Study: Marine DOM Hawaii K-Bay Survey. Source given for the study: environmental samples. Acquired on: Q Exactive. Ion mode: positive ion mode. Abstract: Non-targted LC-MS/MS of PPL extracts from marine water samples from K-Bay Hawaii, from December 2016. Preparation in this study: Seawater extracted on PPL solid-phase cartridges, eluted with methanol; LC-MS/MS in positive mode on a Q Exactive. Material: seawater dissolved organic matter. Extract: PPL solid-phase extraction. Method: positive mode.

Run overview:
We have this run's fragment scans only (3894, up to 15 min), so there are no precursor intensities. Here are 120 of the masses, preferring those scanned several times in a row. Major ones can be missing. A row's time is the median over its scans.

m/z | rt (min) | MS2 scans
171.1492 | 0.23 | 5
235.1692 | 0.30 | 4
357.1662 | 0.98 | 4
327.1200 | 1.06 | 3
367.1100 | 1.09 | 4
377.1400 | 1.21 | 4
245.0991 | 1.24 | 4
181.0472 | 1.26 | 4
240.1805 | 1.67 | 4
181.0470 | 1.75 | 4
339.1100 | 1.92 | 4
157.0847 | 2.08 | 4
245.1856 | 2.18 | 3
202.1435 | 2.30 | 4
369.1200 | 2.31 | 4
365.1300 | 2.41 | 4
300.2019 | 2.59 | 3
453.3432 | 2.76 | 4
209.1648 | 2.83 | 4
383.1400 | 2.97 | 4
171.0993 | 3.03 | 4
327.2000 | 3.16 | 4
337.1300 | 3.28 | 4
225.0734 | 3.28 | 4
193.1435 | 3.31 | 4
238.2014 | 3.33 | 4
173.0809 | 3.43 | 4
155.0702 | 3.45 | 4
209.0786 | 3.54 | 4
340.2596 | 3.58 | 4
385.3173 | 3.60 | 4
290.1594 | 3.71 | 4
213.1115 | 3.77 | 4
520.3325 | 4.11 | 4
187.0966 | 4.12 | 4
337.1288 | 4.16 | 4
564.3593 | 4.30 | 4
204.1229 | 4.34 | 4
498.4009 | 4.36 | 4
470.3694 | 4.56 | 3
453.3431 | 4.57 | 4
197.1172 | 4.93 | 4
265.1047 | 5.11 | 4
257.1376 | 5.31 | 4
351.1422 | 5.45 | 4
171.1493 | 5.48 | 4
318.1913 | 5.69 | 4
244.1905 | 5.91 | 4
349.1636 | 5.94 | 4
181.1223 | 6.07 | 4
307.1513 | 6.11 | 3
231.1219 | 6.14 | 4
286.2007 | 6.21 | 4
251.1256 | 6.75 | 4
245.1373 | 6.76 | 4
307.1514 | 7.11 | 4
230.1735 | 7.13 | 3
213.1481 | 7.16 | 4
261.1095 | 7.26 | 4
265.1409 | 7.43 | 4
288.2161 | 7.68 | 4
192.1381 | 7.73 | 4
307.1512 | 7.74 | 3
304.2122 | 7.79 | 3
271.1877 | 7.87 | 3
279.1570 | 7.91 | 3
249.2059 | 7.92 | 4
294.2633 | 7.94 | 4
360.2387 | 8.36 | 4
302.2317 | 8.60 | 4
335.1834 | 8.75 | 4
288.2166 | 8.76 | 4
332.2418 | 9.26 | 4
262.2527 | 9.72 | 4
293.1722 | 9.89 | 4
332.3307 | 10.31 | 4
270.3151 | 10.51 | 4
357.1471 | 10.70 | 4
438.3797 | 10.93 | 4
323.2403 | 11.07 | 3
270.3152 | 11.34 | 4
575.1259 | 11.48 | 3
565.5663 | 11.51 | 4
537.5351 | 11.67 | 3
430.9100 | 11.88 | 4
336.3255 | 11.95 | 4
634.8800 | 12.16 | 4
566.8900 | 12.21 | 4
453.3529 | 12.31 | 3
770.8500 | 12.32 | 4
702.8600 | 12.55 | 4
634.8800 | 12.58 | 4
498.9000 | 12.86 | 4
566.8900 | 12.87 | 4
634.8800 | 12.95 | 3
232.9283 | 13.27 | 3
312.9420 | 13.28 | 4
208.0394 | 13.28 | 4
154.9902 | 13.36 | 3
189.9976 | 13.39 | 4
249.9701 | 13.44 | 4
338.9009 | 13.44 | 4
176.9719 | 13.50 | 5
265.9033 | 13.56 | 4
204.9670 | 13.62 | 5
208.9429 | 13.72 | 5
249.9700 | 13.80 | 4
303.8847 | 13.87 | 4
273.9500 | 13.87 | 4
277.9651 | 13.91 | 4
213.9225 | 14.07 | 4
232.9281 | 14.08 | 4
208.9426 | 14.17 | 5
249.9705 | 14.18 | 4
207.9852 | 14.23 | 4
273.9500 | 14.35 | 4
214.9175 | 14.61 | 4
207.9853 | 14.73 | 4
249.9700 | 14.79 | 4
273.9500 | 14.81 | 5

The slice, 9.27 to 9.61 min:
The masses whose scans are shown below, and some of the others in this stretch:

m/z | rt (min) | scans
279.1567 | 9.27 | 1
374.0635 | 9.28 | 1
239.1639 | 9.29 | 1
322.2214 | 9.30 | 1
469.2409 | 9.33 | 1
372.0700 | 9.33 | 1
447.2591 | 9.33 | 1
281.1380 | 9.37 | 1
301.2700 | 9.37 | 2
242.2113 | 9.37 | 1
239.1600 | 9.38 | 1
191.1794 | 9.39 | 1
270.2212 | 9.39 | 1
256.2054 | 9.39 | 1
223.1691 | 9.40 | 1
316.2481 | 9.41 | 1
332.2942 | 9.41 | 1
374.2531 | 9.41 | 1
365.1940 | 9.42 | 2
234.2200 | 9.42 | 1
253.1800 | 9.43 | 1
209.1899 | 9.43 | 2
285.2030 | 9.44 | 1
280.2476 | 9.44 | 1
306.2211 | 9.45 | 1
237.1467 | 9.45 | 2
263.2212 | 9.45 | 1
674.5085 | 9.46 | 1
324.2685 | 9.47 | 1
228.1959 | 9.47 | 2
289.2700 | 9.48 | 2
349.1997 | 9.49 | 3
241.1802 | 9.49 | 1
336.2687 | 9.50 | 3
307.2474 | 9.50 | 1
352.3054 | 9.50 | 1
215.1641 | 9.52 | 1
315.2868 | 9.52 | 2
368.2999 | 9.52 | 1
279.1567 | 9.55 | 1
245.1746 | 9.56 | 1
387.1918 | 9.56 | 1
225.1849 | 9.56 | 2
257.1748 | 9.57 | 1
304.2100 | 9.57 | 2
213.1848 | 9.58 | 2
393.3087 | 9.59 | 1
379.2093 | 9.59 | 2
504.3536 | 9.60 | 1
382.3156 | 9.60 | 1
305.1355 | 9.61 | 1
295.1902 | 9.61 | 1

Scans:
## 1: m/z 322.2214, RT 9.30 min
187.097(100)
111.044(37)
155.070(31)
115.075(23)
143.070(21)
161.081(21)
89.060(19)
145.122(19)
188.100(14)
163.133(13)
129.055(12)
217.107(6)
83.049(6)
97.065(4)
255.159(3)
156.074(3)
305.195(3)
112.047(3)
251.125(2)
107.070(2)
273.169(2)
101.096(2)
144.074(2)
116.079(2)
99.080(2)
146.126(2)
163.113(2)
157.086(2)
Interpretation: Composition C15H32NO6+; not identified further. Confidence 1.00.
Peak formulas, by exact mass:
  163.133 = C8H19O3+
  161.081 = C7H13O4+
  155.070 = C8H11O3+
  145.122 = C8H17O2+
  143.070 = C7H11O3+
  129.055 = C6H9O3+
  115.075 = C6H11O2+
  111.044 = C6H7O2+
  97.065 = C6H9O+
  89.060 = C4H9O2+
  83.049 = C5H7O+

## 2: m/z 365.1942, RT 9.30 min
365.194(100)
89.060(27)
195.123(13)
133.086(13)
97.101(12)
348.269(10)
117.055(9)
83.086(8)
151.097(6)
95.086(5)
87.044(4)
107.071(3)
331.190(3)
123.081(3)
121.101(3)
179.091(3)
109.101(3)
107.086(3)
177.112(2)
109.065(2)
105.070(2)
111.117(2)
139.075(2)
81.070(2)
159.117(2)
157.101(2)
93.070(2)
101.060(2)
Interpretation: By mass alone: 159.117 C12H15+, 157.101 C12H13+, 121.101 C9H13+, 117.055 C5H9O3+, 111.117 C8H15+, 109.101 C8H13+, 107.086 C8H11+, 107.071 C4H11O3+, 105.070 C8H9+, 97.101 C7H13+, 95.086 C7H11+, 93.070 C7H9+, 89.060 C4H9O2+, 87.044 C4H7O2+, 83.086 C6H11+, 81.070 C6H9+. Often a marker: 89.060 (polyethylene glycol unit); isomers are possible. Candidate ion formulas, none certain: C20H29O6+ 0.23. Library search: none.

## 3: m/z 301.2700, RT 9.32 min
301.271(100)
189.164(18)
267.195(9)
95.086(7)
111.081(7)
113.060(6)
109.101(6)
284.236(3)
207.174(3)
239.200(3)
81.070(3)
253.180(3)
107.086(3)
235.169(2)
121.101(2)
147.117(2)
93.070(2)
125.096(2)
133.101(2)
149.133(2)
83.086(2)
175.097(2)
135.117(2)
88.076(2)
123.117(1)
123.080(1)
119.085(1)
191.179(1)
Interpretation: By mass alone: 95.086 C7H11+, 93.070 C7H9+, 88.076 C4H10NO+, 83.086 C6H11+, 81.070 C6H9+. No confident formula. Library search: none.

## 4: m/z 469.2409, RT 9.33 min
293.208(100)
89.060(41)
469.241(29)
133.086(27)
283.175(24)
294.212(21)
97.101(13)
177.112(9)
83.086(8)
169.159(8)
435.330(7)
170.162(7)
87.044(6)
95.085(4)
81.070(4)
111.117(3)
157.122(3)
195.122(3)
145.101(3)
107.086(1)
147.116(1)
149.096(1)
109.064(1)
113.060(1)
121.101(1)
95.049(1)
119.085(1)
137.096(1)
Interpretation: Likely formula C22H38O9 ([M+Na]+, ion C22H38NaO9+). This scan alone may not settle the call. Confidence 0.81.
Peak formulas, by exact mass:
  469.241 = C22H38NaO9+ (precursor)
  293.208 = C16H30NaO3+
  283.175 = C12H27O7+
  177.112 = C8H17O4+
  169.159 = C11H21O+
  133.086 = C6H13O3+
  97.101 = C7H13+
  89.060 = C4H9O2+
  87.044 = C4H7O2+
  83.086 = C6H11+

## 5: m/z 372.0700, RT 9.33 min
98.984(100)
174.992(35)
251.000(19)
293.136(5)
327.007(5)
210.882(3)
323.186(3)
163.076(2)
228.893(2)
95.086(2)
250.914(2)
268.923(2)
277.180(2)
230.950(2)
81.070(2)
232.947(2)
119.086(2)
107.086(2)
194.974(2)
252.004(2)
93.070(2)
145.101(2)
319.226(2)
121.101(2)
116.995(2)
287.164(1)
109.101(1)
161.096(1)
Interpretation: No confident formula. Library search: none.

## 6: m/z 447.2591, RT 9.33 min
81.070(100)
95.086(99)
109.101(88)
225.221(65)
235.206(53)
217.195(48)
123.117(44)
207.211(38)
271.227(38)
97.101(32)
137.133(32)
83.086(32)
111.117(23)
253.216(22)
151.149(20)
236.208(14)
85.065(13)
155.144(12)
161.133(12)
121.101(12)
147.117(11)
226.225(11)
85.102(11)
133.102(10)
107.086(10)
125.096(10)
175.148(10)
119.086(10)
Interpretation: Comes out with scan 4, and together they fit one molecule, C22H38O9, as [M+Na]+ there and [M+H]+ here. The ion is then C22H39O9+.
Peak formulas, by exact mass:
  271.227 = C16H31O3+
  253.216 = C16H29O2+
  235.206 = C16H27O+
  225.221 = C15H29O+
  217.195 = C16H25+
  207.211 = C15H27+
  175.148 = C13H19+
  161.133 = C12H17+
  155.144 = C10H19O+
  151.149 = C11H19+
  147.117 = C11H15+
  137.133 = C10H17+
  133.102 = C10H13+
  125.096 = C8H13O+
  123.117 = C9H15+
  121.101 = C9H13+
  119.086 = C9H11+
  111.117 = C8H15+
  109.101 = C8H13+
  107.086 = C8H11+
  97.101 = C7H13+
  95.086 = C7H11+
  85.102 = C6H13+
  85.065 = C5H9O+
  83.086 = C6H11+
  81.070 = C6H9+

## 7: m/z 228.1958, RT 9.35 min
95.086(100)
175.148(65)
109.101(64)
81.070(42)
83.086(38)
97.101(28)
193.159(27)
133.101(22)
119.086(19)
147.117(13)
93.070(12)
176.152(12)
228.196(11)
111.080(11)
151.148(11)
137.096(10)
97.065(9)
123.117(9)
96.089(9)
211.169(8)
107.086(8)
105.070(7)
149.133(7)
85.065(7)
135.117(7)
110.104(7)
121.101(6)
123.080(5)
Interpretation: Composition C13H26NO2+; not identified further. Confidence 1.00. Class: Fatty Acyls.
Peak formulas, by exact mass:
  228.196 = C13H26NO2+ (precursor)
  211.169 = C13H23O2+ loss of NH3
  193.159 = C13H21O+ loss of H2O + NH3
  175.148 = C13H19+ loss of 2 H2O + NH3
  151.148 = C11H19+ loss of C2H7NO2
  149.133 = C11H17+
  147.117 = C11H15+
  135.117 = C10H15+
  133.101 = C10H13+
  123.117 = C9H15+
  123.080 = C8H11O+
  121.101 = C9H13+
  119.086 = C9H11+
  111.080 = C7H11O+
  109.101 = C8H13+
  107.086 = C8H11+
  105.070 = C8H9+
  97.101 = C7H13+
  97.065 = C6H9O+
  95.086 = C7H11+
  93.070 = C7H9+
  85.065 = C5H9O+
  83.086 = C6H11+
  81.070 = C6H9+

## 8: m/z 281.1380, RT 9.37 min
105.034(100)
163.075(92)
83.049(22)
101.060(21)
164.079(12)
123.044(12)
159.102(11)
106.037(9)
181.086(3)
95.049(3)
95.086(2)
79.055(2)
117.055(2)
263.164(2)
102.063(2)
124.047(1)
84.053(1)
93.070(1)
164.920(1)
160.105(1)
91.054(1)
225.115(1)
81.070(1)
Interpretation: Likely formula C15H20O5 ([M+H]+, ion C15H21O5+). Confidence 0.94. Class: Benzene and substituted derivatives.
Peak formulas, by exact mass:
  163.075 = C10H11O2+
  159.102 = C8H15O3+
  123.044 = C7H7O2+
  105.034 = C7H5O+
  101.060 = C5H9O2+
  83.049 = C5H7O+

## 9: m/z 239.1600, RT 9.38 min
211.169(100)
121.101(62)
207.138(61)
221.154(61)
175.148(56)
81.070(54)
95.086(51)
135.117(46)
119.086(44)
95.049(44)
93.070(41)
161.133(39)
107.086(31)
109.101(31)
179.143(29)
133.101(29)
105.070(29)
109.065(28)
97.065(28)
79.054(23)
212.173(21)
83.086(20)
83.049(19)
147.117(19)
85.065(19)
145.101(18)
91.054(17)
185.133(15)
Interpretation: By mass alone: 85.065 C5H9O+, 83.086 C6H11+. No confident formula. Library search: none.

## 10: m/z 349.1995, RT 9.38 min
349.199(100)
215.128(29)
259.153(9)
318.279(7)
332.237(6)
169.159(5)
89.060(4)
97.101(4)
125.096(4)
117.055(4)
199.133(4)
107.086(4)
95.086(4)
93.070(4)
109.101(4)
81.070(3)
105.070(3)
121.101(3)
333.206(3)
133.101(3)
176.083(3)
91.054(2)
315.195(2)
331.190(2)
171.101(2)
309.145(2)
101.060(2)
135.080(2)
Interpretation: Ion formula probably C20H29O5+. This scan alone may not settle the call. Confidence 0.87.
Peak formulas, by exact mass:
  349.199 = C20H29O5+ (precursor)
  331.190 = C20H27O4+ loss of H2O
  259.153 = C13H23O5+ loss of C7H6
  215.128 = C11H19O4+
  199.133 = C11H19O3+
  171.101 = C9H15O3+
  169.159 = C11H21O+
  135.080 = C9H11O+
  133.101 = C10H13+
  125.096 = C8H13O+
  121.101 = C9H13+
  117.055 = C5H9O3+
  109.101 = C8H13+
  107.086 = C8H11+
  105.070 = C8H9+
  101.060 = C5H9O2+
  97.101 = C7H13+
  95.086 = C7H11+
  93.070 = C7H9+
  91.054 = C7H7+
  81.070 = C6H9+

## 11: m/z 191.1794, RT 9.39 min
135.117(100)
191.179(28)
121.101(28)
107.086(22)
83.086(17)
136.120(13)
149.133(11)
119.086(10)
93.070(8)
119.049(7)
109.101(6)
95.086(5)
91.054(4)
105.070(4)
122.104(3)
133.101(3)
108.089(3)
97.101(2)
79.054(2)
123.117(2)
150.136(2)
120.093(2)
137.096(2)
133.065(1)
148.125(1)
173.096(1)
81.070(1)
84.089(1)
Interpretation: Composition C14H23+; not identified further. Confidence 1.00.
Peak formulas, by exact mass:
  191.179 = C14H23+ (precursor)
  149.133 = C11H17+ loss of C3H6
  135.117 = C10H15+ loss of C4H8
  121.101 = C9H13+ loss of C5H10
  119.086 = C9H11+ loss of C5H12
  109.101 = C8H13+ loss of C6H10
  107.086 = C8H11+ loss of C6H12
  105.070 = C8H9+ loss of C6H14
  95.086 = C7H11+ loss of C7H12
  93.070 = C7H9+ loss of C7H14
  91.054 = C7H7+
  83.086 = C6H11+

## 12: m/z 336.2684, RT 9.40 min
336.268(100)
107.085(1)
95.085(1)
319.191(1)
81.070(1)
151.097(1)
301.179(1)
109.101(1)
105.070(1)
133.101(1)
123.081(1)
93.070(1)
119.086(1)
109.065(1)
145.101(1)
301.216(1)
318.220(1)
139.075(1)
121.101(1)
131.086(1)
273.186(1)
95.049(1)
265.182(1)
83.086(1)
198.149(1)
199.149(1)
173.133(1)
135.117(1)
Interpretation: Ion formula probably C24H34N+. Confidence 0.57.
Peak formulas, by exact mass:
  336.268 = C24H34N+ (precursor)
  265.182 = C19H23N+•
  199.149 = C15H19+
  173.133 = C13H17+
  145.101 = C11H13+
  135.117 = C10H15+
  133.101 = C10H13+
  131.086 = C10H11+
  121.101 = C9H13+
  119.086 = C9H11+
  109.101 = C8H13+
  107.085 = C8H11+
  105.070 = C8H9+
  95.085 = C7H11+
  93.070 = C7H9+
  83.086 = C6H11+
  81.070 = C6H9+

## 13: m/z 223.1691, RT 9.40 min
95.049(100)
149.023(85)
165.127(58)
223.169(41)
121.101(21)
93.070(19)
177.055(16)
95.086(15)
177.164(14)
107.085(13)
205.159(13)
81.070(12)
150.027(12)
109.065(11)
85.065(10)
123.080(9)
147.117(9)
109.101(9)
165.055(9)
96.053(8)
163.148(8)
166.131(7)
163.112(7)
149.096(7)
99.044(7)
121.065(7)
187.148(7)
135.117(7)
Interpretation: Likely formula C14H22O2 ([M+H]+, ion C14H23O2+). Confidence 0.77.
Peak formulas, by exact mass:
  223.169 = C14H23O2+ (precursor)
  205.159 = C14H21O+ loss of H2O
  187.148 = C14H19+ loss of 2 H2O
  177.164 = C13H21+ loss of CH2O2
  165.127 = C11H17O+ loss of C3H6O
  163.148 = C12H19+ loss of C2H4O2
  163.112 = C11H15O+ loss of C3H8O
  149.096 = C10H13O+ loss of C4H10O
  147.117 = C11H15+ loss of C3H8O2
  135.117 = C10H15+ loss of C4H8O2
  123.080 = C8H11O+
  121.101 = C9H13+
  121.065 = C8H9O+
  109.101 = C8H13+
  109.065 = C7H9O+
  107.085 = C8H11+
  99.044 = C5H7O2+
  95.086 = C7H11+
  95.049 = C6H7O+
  93.070 = C7H9+
  85.065 = C5H9O+
  81.070 = C6H9+

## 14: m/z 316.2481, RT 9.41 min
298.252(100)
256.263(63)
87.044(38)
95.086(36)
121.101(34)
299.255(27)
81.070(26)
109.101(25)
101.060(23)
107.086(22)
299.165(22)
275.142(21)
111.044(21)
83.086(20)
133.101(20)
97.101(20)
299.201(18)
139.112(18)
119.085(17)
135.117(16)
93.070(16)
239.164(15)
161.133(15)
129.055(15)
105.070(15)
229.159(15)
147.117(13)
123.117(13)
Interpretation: By mass alone: 139.112 C9H15O+, 129.055 C6H9O3+, 123.117 C9H15+, 111.044 C6H7O2+, 109.101 C8H13+, 107.086 C8H11+, 105.070 C8H9+, 97.101 C7H13+, 95.086 C7H11+, 93.070 C7H9+, 87.044 C4H7O2+, 83.086 C6H11+, 81.070 C6H9+. No confident formula. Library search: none.

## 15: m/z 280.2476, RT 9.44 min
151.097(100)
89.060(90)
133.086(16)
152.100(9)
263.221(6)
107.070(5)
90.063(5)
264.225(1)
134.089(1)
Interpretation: Likely formula C14H30O4 ([M+NH4]+, ion C14H34NO4+). Confidence 0.99. Class: Organooxygen compounds.
Ranked candidates for C14H30O4 [M+NH4]+:
  2-[2-(2-octoxyethoxy)ethoxy]ethanol, CCCCCCCCOCCOCCOCCO 43%
  other 57%
Peak formulas, by exact mass:
  263.221 = C14H31O4+ loss of NH3
  151.097 = C6H15O4+
  107.070 = C4H11O3+

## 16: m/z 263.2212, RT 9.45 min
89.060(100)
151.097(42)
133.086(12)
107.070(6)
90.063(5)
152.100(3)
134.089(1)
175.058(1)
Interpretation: Elutes with scan 15, and together they fit one molecule, C14H30O4, as [M+NH4]+ there and [M+H]+ here. [M+H]+ of C14H30O4, probably 2-[2-(2-octoxyethoxy)ethoxy]ethanol, CCCCCCCCOCCOCCOCCO. Confidence 0.77. Class: Organooxygen compounds.
Ranked candidates for C14H30O4 [M+H]+:
  2-[2-(2-octoxyethoxy)ethoxy]ethanol, CCCCCCCCOCCOCCOCCO 77%
  2-[2-[2-(2-ethylhexoxy)ethoxy]ethoxy]ethanol, CCCCC(CC)COCCOCCOCCO 3%
  other 20%
Peak formulas, by exact mass:
  151.097 = C6H15O4+
  107.070 = C4H11O3+

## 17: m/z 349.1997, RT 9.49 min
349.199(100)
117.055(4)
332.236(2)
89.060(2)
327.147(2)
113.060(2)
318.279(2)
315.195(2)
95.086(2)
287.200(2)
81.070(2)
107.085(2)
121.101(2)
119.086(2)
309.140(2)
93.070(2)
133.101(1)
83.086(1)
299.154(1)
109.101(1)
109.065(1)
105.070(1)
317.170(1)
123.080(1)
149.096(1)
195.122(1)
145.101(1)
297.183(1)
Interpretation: Ion formula probably C20H29O5+. This scan alone may not settle the call. Confidence 0.86.
Peak formulas, by exact mass:
  349.199 = C20H29O5+ (precursor)
  287.200 = C19H27O2+ loss of CH2O3
  195.122 = C8H19O5+
  149.096 = C10H13O+
  145.101 = C11H13+
  133.101 = C10H13+
  123.080 = C8H11O+
  121.101 = C9H13+
  119.086 = C9H11+
  117.055 = C5H9O3+
  113.060 = C6H9O2+
  109.101 = C8H13+
  109.065 = C7H9O+
  107.085 = C8H11+
  105.070 = C8H9+
  95.086 = C7H11+
  93.070 = C7H9+
  83.086 = C6H11+
  81.070 = C6H9+

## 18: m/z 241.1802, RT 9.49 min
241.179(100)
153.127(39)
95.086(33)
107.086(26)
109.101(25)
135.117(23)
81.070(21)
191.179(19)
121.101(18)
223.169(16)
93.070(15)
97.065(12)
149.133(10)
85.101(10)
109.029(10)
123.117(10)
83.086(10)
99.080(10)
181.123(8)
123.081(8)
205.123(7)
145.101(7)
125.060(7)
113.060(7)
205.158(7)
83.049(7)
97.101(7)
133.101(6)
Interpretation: Composition C14H25O3+; not identified further. Confidence 1.00.
Peak formulas, by exact mass:
  241.179 = C14H25O3+ (precursor)
  223.169 = C14H23O2+ loss of H2O
  205.158 = C14H21O+ loss of 2 H2O
  181.123 = C11H17O2+ loss of C3H8O
  153.127 = C10H17O+ loss of C4H8O2
  149.133 = C11H17+ loss of C3H8O3
  145.101 = C11H13+
  135.117 = C10H15+
  125.060 = C7H9O2+
  123.117 = C9H15+
  123.081 = C8H11O+
  121.101 = C9H13+
  113.060 = C6H9O2+
  109.101 = C8H13+
  109.029 = C6H5O2+
  107.086 = C8H11+
  99.080 = C6H11O+
  97.101 = C7H13+
  97.065 = C6H9O+
  95.086 = C7H11+
  93.070 = C7H9+
  85.101 = C6H13+
  83.086 = C6H11+
  83.049 = C5H7O+
  81.070 = C6H9+

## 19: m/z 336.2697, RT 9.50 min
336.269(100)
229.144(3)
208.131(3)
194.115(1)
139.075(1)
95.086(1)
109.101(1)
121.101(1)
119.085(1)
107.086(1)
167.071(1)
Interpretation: By mass alone: 121.101 C9H13+, 119.085 C9H11+, 109.101 C8H13+, 107.086 C8H11+, 95.086 C7H11+. No confident formula. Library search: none.

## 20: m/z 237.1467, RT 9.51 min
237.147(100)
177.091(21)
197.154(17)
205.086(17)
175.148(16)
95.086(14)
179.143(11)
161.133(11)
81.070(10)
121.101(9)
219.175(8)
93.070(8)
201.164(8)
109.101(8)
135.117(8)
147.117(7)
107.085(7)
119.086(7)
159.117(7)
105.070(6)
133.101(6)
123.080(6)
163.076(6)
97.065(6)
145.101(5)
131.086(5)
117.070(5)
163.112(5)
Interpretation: Likely formula C12H22O3 ([M+Na]+, ion C12H22NaO3+). This ion alone may not settle the call. Confidence 0.91.
Peak formulas, by exact mass:
  237.147 = C12H22NaO3+ (precursor)
  197.154 = C12H21O2+ loss of HNaO
  179.143 = C12H19O+
  163.112 = C11H15O+
  161.133 = C12H17+
  159.117 = C12H15+
  147.117 = C11H15+
  145.101 = C11H13+
  135.117 = C10H15+
  133.101 = C10H13+
  131.086 = C10H11+
  123.080 = C8H11O+
  121.101 = C9H13+
  119.086 = C9H11+
  117.070 = C9H9+
  109.101 = C8H13+
  107.085 = C8H11+
  105.070 = C8H9+
  97.065 = C6H9O+
  95.086 = C7H11+
  93.070 = C7H9+
  81.070 = C6H9+

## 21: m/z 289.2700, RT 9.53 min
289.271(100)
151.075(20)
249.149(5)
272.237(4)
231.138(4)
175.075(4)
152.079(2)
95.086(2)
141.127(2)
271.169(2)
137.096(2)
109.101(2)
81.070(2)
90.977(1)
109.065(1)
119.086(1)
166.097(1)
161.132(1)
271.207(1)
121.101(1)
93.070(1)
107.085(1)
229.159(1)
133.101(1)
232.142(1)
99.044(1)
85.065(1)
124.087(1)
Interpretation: By mass alone: 81.070 C6H9+. No confident formula. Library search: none.

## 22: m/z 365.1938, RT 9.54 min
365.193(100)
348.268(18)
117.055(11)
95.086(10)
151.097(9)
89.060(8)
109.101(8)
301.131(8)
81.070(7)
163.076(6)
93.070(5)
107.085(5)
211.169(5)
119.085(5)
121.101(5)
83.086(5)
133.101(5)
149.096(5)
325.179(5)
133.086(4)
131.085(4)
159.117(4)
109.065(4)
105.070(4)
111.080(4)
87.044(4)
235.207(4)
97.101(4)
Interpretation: Ion formula probably C18H30NaO6+. Confidence 0.81.
Peak formulas, by exact mass:
  365.193 = C18H30NaO6+ (precursor)
  235.207 = C16H27O+
  211.169 = C13H23O2+
  163.076 = C10H11O2+
  159.117 = C12H15+
  151.097 = C6H15O4+
  149.096 = C10H13O+
  133.101 = C10H13+
  133.086 = C6H13O3+
  131.085 = C10H11+
  121.101 = C9H13+
  119.085 = C9H11+
  117.055 = C5H9O3+
  111.080 = C7H11O+
  109.101 = C8H13+
  109.065 = C7H9O+
  107.085 = C8H11+
  105.070 = C8H9+
  97.101 = C7H13+
  95.086 = C7H11+
  93.070 = C7H9+
  89.060 = C4H9O2+
  87.044 = C4H7O2+
  83.086 = C6H11+
  81.070 = C6H9+

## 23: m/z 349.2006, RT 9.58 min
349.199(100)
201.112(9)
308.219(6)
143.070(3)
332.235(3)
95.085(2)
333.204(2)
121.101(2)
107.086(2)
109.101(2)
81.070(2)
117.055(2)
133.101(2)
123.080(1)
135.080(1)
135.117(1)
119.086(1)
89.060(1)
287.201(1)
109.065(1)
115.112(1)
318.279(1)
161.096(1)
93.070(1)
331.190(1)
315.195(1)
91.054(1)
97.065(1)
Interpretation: Ion formula probably C20H29O5+. Confidence 0.84.
Peak formulas, by exact mass:
  349.199 = C20H29O5+ (precursor)
  331.190 = C20H27O4+ loss of H2O
  287.201 = C19H27O2+ loss of CH2O3
  201.112 = C10H17O4+
  161.096 = C11H13O+
  143.070 = C7H11O3+
  135.117 = C10H15+
  135.080 = C9H11O+
  133.101 = C10H13+
  123.080 = C8H11O+
  121.101 = C9H13+
  119.086 = C9H11+
  117.055 = C5H9O3+
  115.112 = C7H15O+
  109.101 = C8H13+
  109.065 = C7H9O+
  107.086 = C8H11+
  97.065 = C6H9O+
  95.085 = C7H11+
  93.070 = C7H9+
  91.054 = C7H7+
  81.070 = C6H9+

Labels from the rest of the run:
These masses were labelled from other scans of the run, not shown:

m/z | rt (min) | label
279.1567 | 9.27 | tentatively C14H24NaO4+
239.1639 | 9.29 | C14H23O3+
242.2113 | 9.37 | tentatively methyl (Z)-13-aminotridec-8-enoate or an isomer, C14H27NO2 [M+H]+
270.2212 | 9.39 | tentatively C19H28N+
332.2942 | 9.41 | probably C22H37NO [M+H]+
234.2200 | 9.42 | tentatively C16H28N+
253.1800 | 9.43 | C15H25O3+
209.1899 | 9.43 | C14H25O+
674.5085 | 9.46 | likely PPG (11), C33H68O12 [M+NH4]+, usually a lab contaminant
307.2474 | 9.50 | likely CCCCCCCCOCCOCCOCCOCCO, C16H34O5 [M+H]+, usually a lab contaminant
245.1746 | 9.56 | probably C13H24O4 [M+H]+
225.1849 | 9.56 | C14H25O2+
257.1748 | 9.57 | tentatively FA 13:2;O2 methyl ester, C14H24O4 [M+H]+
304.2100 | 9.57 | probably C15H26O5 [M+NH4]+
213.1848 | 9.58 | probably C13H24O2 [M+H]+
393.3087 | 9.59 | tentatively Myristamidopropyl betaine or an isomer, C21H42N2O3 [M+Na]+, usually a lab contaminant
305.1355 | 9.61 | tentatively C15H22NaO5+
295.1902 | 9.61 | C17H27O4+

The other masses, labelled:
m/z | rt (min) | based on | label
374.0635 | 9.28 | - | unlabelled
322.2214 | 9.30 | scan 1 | C15H32NO6+
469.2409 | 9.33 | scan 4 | probably C22H38O9 [M+Na]+
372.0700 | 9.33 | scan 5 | unlabelled
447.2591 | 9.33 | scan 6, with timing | probably [M+H]+ of the molecule that gives 469.2409 (C22H38O9)
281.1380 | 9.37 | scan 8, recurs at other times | probably C15H20O5 [M+H]+ (perhaps background, or a peak's tail)
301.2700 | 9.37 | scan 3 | unlabelled
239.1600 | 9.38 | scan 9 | unlabelled
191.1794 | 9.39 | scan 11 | C14H23+
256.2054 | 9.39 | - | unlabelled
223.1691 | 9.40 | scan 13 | probably C14H22O2 [M+H]+
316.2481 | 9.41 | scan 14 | unlabelled
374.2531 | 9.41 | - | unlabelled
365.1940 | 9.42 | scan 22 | tentatively C18H30NaO6+
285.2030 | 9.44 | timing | probably [M+Na]+ of the molecule that gives 263.2212 (likely 2-[2-(2-octoxyethoxy)ethoxy]ethanol), usually a lab contaminant
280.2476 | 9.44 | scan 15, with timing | probably [M+NH4]+ of the molecule that gives 263.2212 (likely 2-[2-(2-octoxyethoxy)ethoxy]ethanol), usually a lab contaminant
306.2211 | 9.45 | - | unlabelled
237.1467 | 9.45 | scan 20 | probably C12H22O3 [M+Na]+
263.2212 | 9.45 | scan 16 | likely 2-[2-(2-octoxyethoxy)ethoxy]ethanol, C14H30O4 [M+H]+, usually a lab contaminant
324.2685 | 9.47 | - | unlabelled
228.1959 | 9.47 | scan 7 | C13H26NO2+
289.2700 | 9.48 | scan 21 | unlabelled
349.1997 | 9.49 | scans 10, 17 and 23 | tentatively C20H29O5+
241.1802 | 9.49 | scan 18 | C14H25O3+
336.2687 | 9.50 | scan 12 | tentatively C24H34N+
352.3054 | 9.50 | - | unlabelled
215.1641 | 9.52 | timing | probably [M+H]+ of the molecule that gives 237.1467 (C12H22O3)
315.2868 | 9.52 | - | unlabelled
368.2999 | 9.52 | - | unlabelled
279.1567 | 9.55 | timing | probably [M+Na]+ of the molecule that gives 257.1748 (tentatively FA 13:2;O2 methyl ester)
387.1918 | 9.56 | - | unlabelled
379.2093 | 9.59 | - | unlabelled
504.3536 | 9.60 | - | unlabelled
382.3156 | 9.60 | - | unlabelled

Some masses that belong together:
- At 9.33 min, 2 masses probably come from one molecule, C22H38O9: 469.2409 [M+Na]+ and 447.2591 [M+H]+.
- At 9.45 min, 2 masses probably come from one molecule, C12H22O3: 237.1467 [M+Na]+ and 215.1641 [M+H]+.
- At 9.45 min, 3 masses probably come from one molecule, likely 2-[2-(2-octoxyethoxy)ethoxy]ethanol (C14H30O4), usually a lab contaminant: 263.2212 [M+H]+, 285.2030 [M+Na]+ and 280.2476 [M+NH4]+.
- At 9.57 min, 2 masses probably come from one molecule, tentatively FA 13:2;O2 methyl ester (C14H24O4): 257.1748 [M+H]+ and 279.1567 [M+Na]+.